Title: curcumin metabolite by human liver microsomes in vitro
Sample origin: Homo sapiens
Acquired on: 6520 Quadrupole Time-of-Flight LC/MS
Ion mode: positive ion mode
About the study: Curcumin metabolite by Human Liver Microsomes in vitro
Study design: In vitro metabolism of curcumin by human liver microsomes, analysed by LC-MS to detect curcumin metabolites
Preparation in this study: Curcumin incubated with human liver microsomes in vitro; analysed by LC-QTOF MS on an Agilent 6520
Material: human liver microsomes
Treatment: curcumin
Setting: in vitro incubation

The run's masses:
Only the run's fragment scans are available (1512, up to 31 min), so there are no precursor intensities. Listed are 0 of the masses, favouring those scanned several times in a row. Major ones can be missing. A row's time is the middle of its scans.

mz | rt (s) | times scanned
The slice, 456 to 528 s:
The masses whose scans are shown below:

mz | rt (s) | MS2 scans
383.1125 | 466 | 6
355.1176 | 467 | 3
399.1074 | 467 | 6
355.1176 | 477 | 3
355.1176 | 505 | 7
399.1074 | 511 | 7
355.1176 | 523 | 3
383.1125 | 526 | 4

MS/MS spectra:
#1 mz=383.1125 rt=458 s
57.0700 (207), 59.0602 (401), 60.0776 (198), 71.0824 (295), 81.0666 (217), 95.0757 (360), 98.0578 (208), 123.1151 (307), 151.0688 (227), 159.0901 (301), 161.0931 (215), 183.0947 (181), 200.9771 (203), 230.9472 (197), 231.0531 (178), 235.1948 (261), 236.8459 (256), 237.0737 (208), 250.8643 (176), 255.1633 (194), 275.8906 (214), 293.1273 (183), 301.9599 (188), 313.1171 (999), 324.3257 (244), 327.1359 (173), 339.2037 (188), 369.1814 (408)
Fragments with one fitting formula: 59.0602 C2H7N2+, 57.0700 C4H9+.

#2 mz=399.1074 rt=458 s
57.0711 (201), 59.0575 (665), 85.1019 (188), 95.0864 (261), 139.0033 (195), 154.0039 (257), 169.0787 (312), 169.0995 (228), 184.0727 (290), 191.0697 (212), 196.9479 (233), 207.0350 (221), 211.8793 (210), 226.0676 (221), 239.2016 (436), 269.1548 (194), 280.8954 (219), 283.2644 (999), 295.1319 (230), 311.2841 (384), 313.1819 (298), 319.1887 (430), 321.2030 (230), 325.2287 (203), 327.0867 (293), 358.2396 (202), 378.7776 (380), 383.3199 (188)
Fragments with one fitting formula: 85.1019 C6H13+.

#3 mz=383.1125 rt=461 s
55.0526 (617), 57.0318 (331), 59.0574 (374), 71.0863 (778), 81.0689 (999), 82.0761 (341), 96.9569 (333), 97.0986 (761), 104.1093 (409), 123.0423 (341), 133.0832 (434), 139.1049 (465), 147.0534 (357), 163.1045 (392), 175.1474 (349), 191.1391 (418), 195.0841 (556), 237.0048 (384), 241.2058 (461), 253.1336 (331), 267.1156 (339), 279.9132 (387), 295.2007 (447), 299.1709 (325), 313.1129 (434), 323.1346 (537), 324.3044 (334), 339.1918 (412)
Tentative composition C21H19O7+. Much of the strong signal is not assigned to this ion.

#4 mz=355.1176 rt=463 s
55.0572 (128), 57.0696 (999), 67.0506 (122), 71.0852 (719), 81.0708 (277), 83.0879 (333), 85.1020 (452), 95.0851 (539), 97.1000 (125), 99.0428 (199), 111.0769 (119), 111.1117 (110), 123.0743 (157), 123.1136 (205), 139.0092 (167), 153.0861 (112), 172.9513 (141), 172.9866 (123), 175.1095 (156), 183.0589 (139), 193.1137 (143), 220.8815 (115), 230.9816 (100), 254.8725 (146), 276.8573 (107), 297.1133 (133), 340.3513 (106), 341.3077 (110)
Tentative composition C20H19O6+.

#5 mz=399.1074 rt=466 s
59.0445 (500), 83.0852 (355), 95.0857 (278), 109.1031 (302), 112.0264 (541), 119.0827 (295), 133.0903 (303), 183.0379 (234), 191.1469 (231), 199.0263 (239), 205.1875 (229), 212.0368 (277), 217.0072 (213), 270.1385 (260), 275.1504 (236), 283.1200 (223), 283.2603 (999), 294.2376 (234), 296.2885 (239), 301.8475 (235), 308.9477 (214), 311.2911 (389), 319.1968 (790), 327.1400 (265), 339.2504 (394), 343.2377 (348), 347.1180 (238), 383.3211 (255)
Fragments with one fitting formula: 95.0857 C7H11+, 83.0852 C6H11+.

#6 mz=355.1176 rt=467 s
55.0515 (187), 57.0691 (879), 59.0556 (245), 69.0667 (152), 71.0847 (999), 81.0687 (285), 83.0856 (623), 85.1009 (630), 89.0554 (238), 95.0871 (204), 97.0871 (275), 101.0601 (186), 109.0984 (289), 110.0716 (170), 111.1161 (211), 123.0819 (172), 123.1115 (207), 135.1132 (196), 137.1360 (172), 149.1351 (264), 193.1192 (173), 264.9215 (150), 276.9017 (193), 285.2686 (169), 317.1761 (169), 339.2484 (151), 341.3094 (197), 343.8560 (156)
Tentative composition C20H19O6+. Much of the strong signal is not assigned to this ion.

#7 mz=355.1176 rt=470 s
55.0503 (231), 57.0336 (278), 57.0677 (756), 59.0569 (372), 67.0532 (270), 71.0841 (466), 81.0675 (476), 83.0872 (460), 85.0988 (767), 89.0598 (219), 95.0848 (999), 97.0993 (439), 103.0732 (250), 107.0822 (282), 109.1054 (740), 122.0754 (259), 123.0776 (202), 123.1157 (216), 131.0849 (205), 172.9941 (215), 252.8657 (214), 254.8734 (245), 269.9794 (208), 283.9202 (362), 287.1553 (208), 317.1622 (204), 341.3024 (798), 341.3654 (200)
Tentative composition C20H19O6+. Much of the strong signal is not assigned to this ion.

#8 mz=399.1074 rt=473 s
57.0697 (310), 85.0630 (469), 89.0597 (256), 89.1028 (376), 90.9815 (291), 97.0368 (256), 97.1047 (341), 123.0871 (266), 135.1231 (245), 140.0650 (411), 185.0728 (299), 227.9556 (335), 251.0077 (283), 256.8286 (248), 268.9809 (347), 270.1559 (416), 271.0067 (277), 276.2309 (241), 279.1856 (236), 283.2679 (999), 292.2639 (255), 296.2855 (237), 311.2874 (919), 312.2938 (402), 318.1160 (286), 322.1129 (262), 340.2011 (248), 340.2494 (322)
Fragments with one fitting formula: 89.0597 C4H9O2+, 57.0697 C4H9+. Possible markers: 89.0597 (polyethylene glycol unit).

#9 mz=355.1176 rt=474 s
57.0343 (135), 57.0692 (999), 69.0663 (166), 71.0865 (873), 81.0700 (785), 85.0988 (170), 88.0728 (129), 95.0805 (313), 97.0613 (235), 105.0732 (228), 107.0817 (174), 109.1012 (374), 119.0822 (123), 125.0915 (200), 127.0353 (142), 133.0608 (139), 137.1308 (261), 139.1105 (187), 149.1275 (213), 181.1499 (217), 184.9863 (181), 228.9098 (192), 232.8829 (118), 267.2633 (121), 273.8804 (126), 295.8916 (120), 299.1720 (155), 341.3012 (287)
Tentative composition C20H19O6+. Much of the strong signal is not assigned to this ion.

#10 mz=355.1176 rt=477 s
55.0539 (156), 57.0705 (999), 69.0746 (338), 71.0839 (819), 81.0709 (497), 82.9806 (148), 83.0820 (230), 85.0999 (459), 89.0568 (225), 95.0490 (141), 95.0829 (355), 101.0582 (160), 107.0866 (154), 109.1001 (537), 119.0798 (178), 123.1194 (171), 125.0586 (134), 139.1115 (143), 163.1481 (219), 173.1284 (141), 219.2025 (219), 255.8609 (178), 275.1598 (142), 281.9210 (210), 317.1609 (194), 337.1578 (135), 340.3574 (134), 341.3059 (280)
Tentative composition C20H19O6+. Much of the strong signal is not assigned to this ion.

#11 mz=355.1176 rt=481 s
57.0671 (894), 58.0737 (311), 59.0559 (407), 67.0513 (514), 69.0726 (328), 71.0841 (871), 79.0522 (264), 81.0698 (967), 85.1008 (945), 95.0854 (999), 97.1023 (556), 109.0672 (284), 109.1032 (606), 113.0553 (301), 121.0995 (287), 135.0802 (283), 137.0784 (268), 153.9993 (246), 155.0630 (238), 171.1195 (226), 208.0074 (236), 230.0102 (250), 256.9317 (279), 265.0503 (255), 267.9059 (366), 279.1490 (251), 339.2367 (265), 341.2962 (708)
Tentative composition C20H19O6+. Much of the strong signal is not assigned to this ion.

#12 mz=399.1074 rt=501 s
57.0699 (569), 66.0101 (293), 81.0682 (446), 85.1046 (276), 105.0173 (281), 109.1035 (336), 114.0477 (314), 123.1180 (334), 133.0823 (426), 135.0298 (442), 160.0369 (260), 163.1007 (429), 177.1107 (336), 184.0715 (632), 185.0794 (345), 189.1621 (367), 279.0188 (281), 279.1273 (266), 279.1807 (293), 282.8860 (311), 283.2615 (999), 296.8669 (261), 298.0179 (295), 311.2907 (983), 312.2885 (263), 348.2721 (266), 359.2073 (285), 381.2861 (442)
Fragments with one fitting formula: 105.0173 C3H5O4+, 57.0699 C4H9+.

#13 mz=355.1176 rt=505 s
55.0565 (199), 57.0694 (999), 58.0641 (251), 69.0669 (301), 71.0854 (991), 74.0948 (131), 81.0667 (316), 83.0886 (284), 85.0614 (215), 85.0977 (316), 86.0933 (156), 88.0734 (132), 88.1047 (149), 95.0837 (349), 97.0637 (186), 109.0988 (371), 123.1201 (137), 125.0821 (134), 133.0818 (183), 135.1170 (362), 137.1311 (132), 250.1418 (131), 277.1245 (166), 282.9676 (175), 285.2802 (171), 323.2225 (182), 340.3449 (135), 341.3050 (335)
Tentative composition C20H19O6+. Much of the strong signal is not assigned to this ion.

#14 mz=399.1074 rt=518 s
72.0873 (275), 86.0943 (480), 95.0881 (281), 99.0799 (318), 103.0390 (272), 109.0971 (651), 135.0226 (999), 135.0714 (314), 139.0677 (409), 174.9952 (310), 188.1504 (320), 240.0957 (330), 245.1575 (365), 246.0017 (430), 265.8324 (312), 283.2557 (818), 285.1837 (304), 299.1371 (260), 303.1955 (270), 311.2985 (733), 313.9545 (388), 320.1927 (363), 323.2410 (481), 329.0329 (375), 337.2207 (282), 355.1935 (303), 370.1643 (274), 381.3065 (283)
Fragments with one fitting formula: 103.0390 C4H7O3+.

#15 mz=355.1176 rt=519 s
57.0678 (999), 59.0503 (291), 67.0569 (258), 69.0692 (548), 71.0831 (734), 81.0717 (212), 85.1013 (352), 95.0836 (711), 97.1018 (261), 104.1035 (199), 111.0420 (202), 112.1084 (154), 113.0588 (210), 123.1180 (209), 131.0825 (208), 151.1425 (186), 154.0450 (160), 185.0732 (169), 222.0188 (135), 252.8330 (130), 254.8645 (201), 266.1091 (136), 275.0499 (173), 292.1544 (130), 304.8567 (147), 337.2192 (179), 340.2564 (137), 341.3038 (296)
Fragments with one fitting formula: 97.1018 C7H13+, 85.1013 C6H13+, 69.0692 C5H9+.

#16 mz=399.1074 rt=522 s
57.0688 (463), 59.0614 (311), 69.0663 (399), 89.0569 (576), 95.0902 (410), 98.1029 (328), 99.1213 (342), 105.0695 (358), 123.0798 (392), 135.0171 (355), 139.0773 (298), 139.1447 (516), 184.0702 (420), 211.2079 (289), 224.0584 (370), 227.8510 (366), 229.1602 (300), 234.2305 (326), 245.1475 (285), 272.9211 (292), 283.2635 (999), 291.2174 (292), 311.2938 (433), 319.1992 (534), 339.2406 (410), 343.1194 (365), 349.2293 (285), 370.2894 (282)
Fragments with one fitting formula: 105.0695 C8H9+, 57.0688 C4H9+.

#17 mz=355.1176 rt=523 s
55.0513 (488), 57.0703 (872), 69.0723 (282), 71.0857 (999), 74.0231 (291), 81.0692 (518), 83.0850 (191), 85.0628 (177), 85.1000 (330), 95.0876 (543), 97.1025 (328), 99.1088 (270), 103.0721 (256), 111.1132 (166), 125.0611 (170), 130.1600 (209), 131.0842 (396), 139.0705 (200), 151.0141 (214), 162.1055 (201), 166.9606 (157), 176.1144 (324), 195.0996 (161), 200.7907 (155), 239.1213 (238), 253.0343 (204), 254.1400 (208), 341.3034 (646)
Tentative composition C20H19O6+. Much of the strong signal is not assigned to this ion.

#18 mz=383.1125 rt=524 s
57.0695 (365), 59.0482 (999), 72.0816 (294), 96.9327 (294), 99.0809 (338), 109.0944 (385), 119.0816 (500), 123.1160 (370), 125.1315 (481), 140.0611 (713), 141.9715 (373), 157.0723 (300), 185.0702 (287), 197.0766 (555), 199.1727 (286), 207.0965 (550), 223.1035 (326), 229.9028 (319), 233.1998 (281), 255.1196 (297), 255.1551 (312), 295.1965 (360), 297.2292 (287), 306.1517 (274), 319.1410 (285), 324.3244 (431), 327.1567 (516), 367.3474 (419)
Fragments with one fitting formula: 125.1315 C9H17+, 123.1160 C9H15+, 99.0809 C6H11O+, 59.0482 C3H7O+, 57.0695 C4H9+.

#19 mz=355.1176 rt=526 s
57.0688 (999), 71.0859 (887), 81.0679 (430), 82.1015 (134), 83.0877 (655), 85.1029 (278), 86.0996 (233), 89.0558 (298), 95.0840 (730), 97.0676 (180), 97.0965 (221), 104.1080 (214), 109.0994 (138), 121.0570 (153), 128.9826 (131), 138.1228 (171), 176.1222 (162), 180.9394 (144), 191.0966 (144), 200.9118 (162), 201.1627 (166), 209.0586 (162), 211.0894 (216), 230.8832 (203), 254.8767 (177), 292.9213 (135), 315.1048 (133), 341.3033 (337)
Tentative composition C20H19O6+. Much of the strong signal is not assigned to this ion.

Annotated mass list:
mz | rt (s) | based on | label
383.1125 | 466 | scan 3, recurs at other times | tentatively C21H19O7+ (the spectrum may be mixed) (perhaps background, or a peak's tail)
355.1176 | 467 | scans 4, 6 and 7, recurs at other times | tentatively C20H19O6+ (perhaps background, or a peak's tail)
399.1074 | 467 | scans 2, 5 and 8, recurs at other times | unknown (perhaps background, or a peak's tail)
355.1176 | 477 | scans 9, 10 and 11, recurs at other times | tentatively C20H19O6+ (the spectrum may be mixed) (perhaps background, or a peak's tail)
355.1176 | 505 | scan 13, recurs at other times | tentatively C20H19O6+ (the spectrum may be mixed) (perhaps background, or a peak's tail)
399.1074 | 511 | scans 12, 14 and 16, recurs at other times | unknown (perhaps background, or a peak's tail)
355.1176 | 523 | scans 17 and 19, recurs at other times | tentatively C20H19O6+ (the spectrum may be mixed) (perhaps background, or a peak's tail)
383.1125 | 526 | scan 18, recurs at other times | unknown (perhaps background, or a peak's tail)